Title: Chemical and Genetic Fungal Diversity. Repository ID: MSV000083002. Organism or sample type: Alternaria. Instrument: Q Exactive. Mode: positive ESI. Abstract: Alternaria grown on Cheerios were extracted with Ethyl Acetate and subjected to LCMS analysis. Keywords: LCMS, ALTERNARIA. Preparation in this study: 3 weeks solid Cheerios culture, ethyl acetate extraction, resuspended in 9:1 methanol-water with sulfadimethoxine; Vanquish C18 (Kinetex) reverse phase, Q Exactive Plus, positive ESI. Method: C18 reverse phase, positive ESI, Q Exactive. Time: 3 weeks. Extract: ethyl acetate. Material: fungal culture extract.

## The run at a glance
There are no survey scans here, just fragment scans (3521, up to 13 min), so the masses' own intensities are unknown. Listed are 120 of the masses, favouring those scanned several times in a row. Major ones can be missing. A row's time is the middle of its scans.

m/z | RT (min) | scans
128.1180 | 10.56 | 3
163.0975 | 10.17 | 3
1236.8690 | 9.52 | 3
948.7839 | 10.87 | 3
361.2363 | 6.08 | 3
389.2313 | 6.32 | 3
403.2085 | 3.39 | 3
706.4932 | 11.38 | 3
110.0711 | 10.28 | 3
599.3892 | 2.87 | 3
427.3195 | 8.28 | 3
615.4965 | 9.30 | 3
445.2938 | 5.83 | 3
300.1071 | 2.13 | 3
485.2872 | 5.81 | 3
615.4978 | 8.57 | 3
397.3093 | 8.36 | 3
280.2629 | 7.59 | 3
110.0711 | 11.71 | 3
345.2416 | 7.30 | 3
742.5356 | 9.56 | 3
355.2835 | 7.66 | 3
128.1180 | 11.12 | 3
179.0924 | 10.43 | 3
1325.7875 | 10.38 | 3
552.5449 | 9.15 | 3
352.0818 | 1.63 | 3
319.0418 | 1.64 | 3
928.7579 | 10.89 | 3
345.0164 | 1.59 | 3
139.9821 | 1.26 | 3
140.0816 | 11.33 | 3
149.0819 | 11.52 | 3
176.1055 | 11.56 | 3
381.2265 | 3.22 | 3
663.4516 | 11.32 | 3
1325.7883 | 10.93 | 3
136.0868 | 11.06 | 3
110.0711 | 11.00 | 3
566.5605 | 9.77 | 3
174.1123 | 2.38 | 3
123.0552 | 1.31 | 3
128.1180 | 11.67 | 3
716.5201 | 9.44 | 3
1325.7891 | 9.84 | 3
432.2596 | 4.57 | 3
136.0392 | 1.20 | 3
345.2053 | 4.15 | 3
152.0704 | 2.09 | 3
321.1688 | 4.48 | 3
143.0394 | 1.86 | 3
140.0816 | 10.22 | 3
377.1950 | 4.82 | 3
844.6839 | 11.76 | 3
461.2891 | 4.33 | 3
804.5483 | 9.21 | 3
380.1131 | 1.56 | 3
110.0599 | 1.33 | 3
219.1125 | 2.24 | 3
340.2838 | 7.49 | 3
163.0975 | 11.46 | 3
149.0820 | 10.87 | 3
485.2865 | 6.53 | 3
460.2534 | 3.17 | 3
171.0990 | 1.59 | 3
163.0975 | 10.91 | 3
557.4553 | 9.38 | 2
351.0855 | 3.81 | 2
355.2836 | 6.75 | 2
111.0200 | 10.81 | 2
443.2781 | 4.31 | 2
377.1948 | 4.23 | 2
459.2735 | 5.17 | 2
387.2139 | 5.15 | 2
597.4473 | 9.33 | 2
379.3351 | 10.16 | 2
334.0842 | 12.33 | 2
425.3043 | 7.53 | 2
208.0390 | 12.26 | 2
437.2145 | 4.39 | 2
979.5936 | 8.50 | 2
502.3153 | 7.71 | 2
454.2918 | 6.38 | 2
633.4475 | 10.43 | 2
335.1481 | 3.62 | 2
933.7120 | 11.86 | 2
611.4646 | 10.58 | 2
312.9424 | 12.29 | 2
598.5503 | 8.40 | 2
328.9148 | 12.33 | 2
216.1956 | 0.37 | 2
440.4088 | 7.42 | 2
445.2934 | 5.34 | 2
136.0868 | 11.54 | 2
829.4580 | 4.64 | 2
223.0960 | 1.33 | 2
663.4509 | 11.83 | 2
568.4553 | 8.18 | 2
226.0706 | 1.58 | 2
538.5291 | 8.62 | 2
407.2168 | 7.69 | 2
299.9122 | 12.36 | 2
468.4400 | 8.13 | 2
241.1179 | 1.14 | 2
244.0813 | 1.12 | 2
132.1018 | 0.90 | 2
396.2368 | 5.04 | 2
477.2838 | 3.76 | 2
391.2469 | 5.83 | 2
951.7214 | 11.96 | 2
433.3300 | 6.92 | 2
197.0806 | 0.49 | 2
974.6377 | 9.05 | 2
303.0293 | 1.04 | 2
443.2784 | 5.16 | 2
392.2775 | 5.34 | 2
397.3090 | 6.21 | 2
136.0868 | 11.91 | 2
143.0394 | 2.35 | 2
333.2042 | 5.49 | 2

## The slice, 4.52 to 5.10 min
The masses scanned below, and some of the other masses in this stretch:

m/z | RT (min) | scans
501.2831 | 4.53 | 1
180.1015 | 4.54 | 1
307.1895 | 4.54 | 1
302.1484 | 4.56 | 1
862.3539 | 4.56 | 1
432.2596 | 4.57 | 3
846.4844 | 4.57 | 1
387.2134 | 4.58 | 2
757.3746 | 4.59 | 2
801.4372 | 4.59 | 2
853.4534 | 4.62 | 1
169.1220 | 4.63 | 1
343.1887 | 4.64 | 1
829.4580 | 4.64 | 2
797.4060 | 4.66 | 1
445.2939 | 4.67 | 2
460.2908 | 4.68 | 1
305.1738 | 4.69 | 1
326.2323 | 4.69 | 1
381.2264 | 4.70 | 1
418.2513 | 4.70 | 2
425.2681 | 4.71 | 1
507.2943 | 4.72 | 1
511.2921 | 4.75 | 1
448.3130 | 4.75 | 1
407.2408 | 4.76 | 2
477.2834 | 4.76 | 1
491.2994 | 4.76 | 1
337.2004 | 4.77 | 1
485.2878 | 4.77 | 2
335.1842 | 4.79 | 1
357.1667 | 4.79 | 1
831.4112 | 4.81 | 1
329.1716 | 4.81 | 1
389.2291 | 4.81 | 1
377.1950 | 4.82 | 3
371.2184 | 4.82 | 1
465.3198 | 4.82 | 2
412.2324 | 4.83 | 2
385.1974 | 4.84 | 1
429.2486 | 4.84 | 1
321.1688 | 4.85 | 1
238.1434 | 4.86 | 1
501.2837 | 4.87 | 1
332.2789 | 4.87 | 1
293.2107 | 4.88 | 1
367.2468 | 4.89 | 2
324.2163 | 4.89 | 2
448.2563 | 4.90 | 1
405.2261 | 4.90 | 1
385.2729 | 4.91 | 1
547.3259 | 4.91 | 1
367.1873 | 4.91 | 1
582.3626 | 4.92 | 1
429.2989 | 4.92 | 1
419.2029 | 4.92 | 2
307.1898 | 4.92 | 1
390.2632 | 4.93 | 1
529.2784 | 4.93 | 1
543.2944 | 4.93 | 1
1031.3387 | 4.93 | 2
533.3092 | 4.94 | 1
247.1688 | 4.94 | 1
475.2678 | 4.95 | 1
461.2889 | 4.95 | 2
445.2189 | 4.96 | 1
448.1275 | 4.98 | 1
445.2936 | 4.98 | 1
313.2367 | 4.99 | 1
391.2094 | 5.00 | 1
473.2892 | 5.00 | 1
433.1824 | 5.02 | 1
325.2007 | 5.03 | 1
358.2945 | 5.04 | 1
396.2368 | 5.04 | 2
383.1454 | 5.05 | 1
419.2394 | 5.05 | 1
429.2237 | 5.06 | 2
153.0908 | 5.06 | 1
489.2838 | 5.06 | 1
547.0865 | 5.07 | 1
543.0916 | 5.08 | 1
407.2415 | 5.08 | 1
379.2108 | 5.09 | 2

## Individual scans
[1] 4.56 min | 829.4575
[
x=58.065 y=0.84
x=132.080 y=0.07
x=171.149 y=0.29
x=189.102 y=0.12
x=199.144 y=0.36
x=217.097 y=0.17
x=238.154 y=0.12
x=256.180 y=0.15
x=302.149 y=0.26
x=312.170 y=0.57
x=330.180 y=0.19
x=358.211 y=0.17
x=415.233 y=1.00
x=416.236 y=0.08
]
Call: Assigned product ions: 330.180 C18H24N3O3+, 312.170 C18H22N3O2+, 302.149 C16H20N3O3+, 199.144 C10H19N2O2+, 171.149 C9H19N2O+, 58.065 C3H8N+. Ion formula probably C44H61N8O8+.

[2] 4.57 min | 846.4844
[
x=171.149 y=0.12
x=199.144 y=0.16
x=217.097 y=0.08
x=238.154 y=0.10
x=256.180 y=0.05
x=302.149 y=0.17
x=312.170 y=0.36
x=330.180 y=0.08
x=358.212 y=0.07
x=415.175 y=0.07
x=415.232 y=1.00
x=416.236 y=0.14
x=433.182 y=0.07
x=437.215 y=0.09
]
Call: Likely Tentoxin, CC(C)CC1NC(=O)C(C)N(C)C(=O)CNC(=O)C(=Cc2ccccc2)N(C)C1=O or a close isomer (C22H30N4O4, [2M+NH4]+). Another ion of the same compound would help confirm this.

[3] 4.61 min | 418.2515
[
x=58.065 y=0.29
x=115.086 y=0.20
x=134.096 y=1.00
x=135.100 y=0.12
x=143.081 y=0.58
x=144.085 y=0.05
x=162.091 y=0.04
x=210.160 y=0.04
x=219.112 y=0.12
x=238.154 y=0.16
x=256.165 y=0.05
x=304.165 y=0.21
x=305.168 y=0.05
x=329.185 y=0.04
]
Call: Ion formula probably C22H33N4O4+. The selected precursor is its M+1 isotope peak.

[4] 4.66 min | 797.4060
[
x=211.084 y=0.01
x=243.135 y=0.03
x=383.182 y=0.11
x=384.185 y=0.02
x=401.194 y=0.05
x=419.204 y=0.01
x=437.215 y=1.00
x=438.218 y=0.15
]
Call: Ion formula probably C42H62NaO13+. Another ion of the same compound would help confirm this.

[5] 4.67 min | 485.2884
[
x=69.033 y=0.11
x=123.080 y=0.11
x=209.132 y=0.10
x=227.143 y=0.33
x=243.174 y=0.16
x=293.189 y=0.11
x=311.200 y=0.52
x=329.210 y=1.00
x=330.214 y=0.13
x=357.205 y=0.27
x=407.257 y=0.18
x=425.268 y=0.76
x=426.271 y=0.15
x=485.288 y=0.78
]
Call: Neutral losses: C2H4O2 to 425.268. Fragment formulas: 425.268 C27H37O4+, 329.210 C21H29O3+, 311.200 C21H27O2+. Ion formula probably C27H42NaO6+.

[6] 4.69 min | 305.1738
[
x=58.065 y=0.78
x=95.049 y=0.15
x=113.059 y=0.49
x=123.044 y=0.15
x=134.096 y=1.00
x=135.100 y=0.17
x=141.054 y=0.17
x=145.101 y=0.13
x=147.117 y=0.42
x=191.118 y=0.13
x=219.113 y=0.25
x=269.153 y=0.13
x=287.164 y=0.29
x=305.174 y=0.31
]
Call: Neutral losses: H2O to 287.164, 2 H2O to 269.153. The ion is C18H25O4+. This scan alone may not settle the call.

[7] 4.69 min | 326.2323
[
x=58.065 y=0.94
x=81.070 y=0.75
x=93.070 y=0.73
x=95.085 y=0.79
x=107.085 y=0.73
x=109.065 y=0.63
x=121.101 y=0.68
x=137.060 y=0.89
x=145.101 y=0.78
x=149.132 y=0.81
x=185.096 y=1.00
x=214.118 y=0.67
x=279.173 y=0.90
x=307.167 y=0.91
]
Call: Fragment formulas: 149.132 C11H17+, 137.060 C8H9O2+. Ion formula probably C18H32NO4+.

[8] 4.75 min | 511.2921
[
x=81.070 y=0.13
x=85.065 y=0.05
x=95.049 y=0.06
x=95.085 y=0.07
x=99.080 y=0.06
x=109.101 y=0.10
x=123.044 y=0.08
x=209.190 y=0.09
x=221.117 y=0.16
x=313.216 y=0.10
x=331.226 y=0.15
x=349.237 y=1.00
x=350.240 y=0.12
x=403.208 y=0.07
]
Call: Small ions: 123.044 C7H7O2+, 109.101 C8H13+, 95.085 C7H11+, 95.049 C6H7O+, 81.070 C6H9+.

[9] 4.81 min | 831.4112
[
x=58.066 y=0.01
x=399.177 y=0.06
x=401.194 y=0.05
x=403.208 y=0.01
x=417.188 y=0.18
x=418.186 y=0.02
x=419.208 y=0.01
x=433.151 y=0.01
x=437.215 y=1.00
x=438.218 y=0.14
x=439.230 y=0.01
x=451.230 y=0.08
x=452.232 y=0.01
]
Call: Assigned product ions: 451.230 C22H36NaO8+, 417.188 C21H30NaO7+. Ion formula probably C42H64NaO15+.

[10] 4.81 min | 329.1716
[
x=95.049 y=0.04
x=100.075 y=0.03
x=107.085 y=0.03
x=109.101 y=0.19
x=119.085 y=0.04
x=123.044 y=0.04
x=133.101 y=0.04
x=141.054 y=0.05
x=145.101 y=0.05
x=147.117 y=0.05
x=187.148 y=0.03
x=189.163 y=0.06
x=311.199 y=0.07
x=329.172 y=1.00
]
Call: Small ions: 147.117 C11H15+, 145.101 C11H13+, 141.054 C7H9O3+, 123.044 C7H7O2+, 109.101 C8H13+.

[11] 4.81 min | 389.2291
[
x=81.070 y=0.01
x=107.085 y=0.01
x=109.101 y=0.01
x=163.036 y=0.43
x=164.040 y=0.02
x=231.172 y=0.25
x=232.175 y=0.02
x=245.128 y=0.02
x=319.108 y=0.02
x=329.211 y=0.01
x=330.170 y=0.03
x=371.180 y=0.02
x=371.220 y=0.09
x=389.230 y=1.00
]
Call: Assigned product ions: 231.172 C14H24NaO+, 163.036 C7H8NaO3+. Likely formula C21H34O5 ([M+Na]+, ion C21H34NaO5+). Class: Prenol lipids.

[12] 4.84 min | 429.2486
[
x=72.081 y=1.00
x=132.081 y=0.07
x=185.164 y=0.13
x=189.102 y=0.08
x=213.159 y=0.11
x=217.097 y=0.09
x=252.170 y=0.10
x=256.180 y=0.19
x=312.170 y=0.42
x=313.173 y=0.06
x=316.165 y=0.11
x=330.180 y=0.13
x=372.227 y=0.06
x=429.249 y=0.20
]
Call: Fragments: 312.170 C18H22N3O2+, 256.180 C16H22N3+, 185.164 C10H21N2O+, 72.081 C4H10N+. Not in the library, but it fragments like Tentoxin (CC(C)CC1NC(=O)C(C)N(C)C(=O)CNC(=O)C(=Cc2ccccc2)N(C)C1=O) offset by +14.0157 = +CH2. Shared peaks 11, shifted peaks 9. That gives C23H32N4O4 ([M+H]+). Treat the relationship as a lead only.

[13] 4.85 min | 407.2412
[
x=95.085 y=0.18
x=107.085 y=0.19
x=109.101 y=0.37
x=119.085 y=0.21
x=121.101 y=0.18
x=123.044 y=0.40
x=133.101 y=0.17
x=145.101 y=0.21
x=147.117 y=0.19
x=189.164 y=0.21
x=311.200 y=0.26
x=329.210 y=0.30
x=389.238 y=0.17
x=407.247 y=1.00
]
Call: Ranked ion formulas (unconfirmed): C23H35O6+ 0.55. If right, neutral C23H34O6, [M+H]+. Assuming C23H35O6+: fragment formulas: 123.044 C7H7O2+, 109.101 C8H13+. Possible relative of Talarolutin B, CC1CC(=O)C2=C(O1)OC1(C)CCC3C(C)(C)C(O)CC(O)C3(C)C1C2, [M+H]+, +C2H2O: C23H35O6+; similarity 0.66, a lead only.

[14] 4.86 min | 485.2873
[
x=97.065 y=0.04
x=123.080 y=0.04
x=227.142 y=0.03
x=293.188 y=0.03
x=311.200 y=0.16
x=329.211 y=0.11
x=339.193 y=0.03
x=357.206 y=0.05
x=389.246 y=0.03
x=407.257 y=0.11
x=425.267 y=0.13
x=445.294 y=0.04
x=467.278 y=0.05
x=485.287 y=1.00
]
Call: Neutral losses: H2O to 467.278, C2H4O2 to 425.267. Fragments: 467.278 C29H39O5+, 425.267 C27H37O4+, 407.257 C27H35O3+, 357.206 C22H29O4+, 329.211 C21H29O3+, 311.200 C21H27O2+. Ion formula probably C29H41O6+.

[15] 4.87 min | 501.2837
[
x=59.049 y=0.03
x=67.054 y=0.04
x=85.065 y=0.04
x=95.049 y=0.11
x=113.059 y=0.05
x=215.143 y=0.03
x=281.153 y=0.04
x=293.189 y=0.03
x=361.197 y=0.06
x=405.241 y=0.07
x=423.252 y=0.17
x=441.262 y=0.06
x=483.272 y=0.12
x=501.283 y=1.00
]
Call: Fragment formulas: 483.272 C29H39O6+, 423.252 C27H35O4+. Precursor ion composition C29H41O7+; no structure assigned.

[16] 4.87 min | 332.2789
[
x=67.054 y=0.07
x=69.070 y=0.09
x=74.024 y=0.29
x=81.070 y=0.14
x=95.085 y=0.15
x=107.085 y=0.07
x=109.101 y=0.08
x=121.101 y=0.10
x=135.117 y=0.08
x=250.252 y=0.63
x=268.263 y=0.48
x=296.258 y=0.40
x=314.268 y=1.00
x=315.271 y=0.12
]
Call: Peaks explained: 314.268 C18H36NO3+, 250.252 C17H32N+. Likely formula C18H37NO4 ([M+H]+, ion C18H38NO4+). Class: Fatty Acyls.
Ranked candidates for C18H37NO4 [M+H]+: Simplifungin, CCCCCCC(O)CCCCCCCCC(O)C(N)C(=O)O, p=10% | CCCCCCCCCCCCCC(O)CC(O)C(N)C(=O)O (in silico), p=3% | something else, p=87%

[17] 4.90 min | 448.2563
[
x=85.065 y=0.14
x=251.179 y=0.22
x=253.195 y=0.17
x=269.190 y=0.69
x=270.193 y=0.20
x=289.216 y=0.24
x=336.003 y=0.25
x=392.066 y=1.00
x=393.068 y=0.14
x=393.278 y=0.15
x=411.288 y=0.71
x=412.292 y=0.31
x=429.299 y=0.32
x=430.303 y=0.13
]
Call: Small ions: 85.065 C5H9O+.

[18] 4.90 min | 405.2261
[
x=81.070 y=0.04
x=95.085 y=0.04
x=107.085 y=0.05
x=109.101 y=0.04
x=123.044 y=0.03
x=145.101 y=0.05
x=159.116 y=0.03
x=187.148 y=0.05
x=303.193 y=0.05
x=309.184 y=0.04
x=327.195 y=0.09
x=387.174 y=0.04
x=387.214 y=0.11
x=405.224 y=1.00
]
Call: Fragments: 327.195 C21H27O3+, 187.148 C14H19+. Likely formula C23H32O6 ([M+H]+, ion C23H33O6+).

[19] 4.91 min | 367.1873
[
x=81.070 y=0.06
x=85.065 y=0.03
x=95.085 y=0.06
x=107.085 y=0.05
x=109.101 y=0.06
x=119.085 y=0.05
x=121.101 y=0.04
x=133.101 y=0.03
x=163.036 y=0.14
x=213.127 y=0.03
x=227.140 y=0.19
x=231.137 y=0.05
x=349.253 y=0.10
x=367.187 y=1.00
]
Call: Assigned ions: 227.140 C14H20NaO+, 163.036 C7H8NaO3+. Likely formula C21H28O4 ([M+Na]+, ion C21H28NaO4+).

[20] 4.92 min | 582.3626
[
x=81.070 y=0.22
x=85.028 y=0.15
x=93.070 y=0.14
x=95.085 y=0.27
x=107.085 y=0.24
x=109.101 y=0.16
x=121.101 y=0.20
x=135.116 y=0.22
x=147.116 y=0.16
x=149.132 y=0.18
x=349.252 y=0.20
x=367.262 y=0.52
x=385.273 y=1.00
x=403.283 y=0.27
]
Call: Peaks explained: 403.283 C25H39O4+, 385.273 C25H37O3+, 95.085 C7H11+. Likely formula C31H48O9 ([M+NH4]+, ion C31H52NO9+).

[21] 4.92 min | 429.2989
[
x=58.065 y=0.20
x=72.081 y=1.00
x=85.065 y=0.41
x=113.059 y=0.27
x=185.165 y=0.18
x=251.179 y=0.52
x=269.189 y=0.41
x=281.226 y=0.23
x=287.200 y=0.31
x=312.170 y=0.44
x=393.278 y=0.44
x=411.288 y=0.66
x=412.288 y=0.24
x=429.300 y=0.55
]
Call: Neutral losses: H2O to 411.288, 2 H2O to 393.278. The ion is C27H41O4+. This scan alone may not settle the call.

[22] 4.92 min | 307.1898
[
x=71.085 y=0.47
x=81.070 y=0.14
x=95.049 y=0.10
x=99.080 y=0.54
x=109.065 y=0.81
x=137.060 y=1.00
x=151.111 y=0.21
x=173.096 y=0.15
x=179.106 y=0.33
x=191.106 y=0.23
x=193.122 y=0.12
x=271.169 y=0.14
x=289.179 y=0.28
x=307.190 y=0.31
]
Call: Fragment formulas: 137.060 C8H9O2+, 109.065 C7H9O+. The ion is C18H27O4+.

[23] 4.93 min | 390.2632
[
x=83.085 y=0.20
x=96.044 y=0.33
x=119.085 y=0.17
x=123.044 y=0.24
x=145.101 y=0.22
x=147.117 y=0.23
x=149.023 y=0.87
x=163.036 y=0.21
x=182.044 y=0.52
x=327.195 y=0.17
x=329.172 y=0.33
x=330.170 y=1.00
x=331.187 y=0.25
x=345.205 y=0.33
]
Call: Neutral losses: C2H7N to 345.205. Fragment formulas: 345.205 C21H29O4+, 182.044 C8H8NO4+, 149.023 C8H5O3+, 123.044 C7H7O2+. Ion formula probably C23H36NO4+.

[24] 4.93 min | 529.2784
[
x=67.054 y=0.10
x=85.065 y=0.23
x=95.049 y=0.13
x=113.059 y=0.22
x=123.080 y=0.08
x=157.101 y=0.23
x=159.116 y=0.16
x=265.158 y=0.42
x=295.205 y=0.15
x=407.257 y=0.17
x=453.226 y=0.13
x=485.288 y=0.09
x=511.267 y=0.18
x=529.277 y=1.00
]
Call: Assigned ions: 265.158 C19H21O+, 157.101 C12H13+, 113.059 C6H9O2+, 85.065 C5H9O+. The ion is C30H41O8+.

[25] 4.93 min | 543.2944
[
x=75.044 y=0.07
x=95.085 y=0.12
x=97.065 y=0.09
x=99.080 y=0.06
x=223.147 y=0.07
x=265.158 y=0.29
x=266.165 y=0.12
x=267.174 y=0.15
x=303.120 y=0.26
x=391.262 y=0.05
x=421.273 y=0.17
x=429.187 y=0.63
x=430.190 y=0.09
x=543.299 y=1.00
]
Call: Small ions: 99.080 C6H11O+, 97.065 C6H9O+, 95.085 C7H11+, 75.044 C3H7O2+.

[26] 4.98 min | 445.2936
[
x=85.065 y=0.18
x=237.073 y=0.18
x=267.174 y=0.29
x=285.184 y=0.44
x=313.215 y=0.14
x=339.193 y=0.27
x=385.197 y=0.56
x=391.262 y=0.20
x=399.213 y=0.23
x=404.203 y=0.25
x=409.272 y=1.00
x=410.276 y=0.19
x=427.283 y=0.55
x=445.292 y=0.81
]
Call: Neutral losses: H2O to 427.283, 2 H2O to 409.272, 3 H2O to 391.262. Peaks explained: 427.283 C27H39O4+, 409.272 C27H37O3+, 285.184 C19H25O2+. Likely formula C27H40O5 ([M+H]+, ion C27H41O5+).

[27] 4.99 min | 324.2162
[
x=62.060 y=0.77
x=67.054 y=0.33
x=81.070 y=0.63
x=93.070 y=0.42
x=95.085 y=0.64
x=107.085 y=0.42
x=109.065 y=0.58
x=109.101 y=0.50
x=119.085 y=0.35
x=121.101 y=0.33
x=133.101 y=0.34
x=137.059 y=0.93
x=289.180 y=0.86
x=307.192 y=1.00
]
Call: Neutral losses: H2O + NH3 to 289.180. Fragment formulas: 289.180 C18H25O3+, 137.059 C8H9O2+, 109.101 C8H13+, 109.065 C7H9O+, 95.085 C7H11+, 81.070 C6H9+. The ion is C18H30NO4+.

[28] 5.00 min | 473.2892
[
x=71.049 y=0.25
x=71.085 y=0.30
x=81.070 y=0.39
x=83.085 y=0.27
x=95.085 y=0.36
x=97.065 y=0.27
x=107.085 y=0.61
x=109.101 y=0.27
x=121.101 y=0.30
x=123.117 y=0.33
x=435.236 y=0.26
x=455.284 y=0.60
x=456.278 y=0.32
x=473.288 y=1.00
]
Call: Assigned ions: 107.085 C8H11+, 95.085 C7H11+, 81.070 C6H9+. Ion formula probably C28H41O6+.

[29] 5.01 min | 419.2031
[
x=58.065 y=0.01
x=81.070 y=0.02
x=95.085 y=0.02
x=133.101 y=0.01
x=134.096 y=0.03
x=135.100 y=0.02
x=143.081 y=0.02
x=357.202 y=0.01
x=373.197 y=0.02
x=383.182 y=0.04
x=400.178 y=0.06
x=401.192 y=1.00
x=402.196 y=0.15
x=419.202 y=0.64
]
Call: Neutral losses: H2O to 401.192. Likely formula C21H32O7 ([M+Na]+, ion C21H32NaO7+).

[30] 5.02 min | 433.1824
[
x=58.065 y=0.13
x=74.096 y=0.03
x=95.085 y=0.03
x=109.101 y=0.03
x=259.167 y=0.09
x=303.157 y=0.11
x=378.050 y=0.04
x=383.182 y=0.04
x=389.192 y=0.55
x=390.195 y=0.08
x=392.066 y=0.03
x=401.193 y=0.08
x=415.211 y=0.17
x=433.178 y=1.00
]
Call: Neutral losses: CO2 to 389.192. Small ions: 109.101 C8H13+, 95.085 C7H11+, 74.096 C4H12N+, 58.065 C3H8N+.

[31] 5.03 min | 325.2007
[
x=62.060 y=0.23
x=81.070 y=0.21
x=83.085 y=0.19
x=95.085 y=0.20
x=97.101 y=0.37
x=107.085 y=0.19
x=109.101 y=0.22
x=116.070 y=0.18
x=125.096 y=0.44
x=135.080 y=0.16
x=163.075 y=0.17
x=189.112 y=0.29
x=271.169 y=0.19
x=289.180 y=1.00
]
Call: Neutral losses: 2 H2O to 289.180, 3 H2O to 271.169. Small ions: 125.096 C8H13O+, 109.101 C8H13+, 97.101 C7H13+, 81.070 C6H9+, 62.060 C2H8NO+.

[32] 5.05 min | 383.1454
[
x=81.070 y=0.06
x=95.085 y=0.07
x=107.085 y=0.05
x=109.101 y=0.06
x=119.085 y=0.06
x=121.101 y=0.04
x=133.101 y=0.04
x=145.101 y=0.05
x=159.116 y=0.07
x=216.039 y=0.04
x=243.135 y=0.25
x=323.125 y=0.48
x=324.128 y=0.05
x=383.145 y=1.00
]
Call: Neutral losses: C2H4O2 to 323.125. Likely formula C20H24O6 ([M+Na]+, ion C20H24NaO6+). This scan alone may not settle the call.

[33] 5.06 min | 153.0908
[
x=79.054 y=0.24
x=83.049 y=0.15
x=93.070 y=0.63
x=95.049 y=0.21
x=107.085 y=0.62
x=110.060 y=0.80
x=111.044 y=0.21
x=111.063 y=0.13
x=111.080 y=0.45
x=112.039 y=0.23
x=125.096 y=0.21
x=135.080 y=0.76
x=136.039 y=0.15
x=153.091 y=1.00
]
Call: Neutral losses: H2O to 135.080, C2H2O to 111.080, CH2O2 to 107.085, C2H4O2 to 93.070. Fragment formulas: 135.080 C9H11O+, 125.096 C8H13O+, 111.080 C7H11O+, 107.085 C8H11+, 93.070 C7H9+, 79.054 C6H7+. The ion is C9H13O2+.

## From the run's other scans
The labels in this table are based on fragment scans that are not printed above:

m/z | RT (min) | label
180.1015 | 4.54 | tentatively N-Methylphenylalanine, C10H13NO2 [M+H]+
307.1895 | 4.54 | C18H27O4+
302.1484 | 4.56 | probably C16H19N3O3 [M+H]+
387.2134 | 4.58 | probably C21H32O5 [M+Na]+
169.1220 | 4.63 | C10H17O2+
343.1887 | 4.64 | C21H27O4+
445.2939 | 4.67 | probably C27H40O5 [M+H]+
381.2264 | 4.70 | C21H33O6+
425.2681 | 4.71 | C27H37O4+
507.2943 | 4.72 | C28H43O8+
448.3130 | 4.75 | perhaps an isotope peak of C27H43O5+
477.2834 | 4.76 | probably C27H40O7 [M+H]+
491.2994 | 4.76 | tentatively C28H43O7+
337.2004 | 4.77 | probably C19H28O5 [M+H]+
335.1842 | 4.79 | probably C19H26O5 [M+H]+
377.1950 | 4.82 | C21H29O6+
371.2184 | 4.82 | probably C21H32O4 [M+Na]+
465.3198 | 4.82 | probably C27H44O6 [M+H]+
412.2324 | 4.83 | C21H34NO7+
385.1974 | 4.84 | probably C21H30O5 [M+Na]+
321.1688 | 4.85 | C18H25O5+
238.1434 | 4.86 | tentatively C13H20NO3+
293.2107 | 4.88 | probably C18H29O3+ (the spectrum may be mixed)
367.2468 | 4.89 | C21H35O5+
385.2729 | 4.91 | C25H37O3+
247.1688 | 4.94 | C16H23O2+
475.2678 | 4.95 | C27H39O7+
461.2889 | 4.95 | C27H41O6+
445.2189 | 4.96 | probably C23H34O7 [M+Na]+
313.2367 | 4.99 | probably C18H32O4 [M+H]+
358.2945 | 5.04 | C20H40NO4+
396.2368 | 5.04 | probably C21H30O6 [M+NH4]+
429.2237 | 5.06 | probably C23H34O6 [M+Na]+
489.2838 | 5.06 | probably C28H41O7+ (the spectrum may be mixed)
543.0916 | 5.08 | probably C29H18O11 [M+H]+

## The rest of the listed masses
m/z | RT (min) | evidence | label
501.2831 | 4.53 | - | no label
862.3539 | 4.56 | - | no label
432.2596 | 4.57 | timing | probably [M+NH4]+ of the molecule that gives 846.4844 (likely Tentoxin or an isomer)
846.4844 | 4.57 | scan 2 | likely Tentoxin or an isomer, C22H30N4O4 [2M+NH4]+
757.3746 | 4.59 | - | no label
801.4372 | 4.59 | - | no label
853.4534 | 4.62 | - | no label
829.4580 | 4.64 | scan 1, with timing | probably [2M+H]+ of the molecule that gives 846.4844 (likely Tentoxin or an isomer)
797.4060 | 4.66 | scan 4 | tentatively C42H62NaO13+
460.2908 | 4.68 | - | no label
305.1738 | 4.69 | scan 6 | probably C18H25O4+
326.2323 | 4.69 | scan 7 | tentatively C18H32NO4+
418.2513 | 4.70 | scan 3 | perhaps an isotope peak of C22H33N4O4+
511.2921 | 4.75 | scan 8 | no label
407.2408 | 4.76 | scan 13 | no label
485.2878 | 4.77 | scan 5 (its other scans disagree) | tentatively C27H42NaO6+
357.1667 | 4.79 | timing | probably [M+Na]+ of the molecule that gives 335.1842 (C19H26O5)
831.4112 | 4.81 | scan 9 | tentatively C42H64NaO15+
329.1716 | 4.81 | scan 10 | no label
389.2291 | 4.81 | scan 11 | probably C21H34O5 [M+Na]+
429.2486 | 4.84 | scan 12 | probably C23H32N4O4 [M+H]+
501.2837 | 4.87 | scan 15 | C29H41O7+
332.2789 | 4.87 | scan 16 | probably C18H37NO4 [M+H]+
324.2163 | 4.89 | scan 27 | C18H30NO4+
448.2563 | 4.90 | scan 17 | no label
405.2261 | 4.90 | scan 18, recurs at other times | probably C23H32O6 [M+H]+ (perhaps background, or a peak's tail)
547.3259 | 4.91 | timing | probably [M+H-H2O]+ of the molecule that gives 582.3626 (C31H48O9)
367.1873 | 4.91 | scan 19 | probably C21H28O4 [M+Na]+
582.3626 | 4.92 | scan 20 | probably C31H48O9 [M+NH4]+
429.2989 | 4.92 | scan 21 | probably C27H41O4+
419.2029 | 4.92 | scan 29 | probably C21H32O7 [M+Na]+
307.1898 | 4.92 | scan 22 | C18H27O4+
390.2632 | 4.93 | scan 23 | tentatively C23H36NO4+
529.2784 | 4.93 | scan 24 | C30H41O8+
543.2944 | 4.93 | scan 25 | no label
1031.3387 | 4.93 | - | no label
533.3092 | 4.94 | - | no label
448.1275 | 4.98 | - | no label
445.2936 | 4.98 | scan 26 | probably C27H40O5 [M+H]+
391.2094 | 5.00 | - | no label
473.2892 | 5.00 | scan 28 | tentatively C28H41O6+
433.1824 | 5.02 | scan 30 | no label
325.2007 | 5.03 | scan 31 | no label
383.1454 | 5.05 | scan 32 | probably C20H24O6 [M+Na]+
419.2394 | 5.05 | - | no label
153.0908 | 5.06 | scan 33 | C9H13O2+
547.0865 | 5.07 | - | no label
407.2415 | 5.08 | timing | probably [M+H]+ of the molecule that gives 429.2237 (C23H34O6)
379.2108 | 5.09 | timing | probably [M+H]+ of the molecule that gives 396.2368 (C21H30O6)

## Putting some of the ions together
- At 4.57 min, 3 masses probably come from one molecule, likely Tentoxin or an isomer (C22H30N4O4): 846.4844 [2M+NH4]+, 432.2596 [M+NH4]+ and 829.4580 [2M+H]+.
- At 4.79 min, 2 masses probably come from one molecule, C19H26O5: 335.1842 [M+H]+ and 357.1667 [M+Na]+.
- At 4.92 min, 2 masses probably come from one molecule, C31H48O9: 582.3626 [M+NH4]+ and 547.3259 [M+H-H2O]+.
- At 5.04 min, 2 masses probably come from one molecule, C21H30O6: 396.2368 [M+NH4]+ and 379.2108 [M+H]+.
- At 5.06 min, 2 masses probably come from one molecule, C23H34O6: 429.2237 [M+Na]+ and 407.2415 [M+H]+.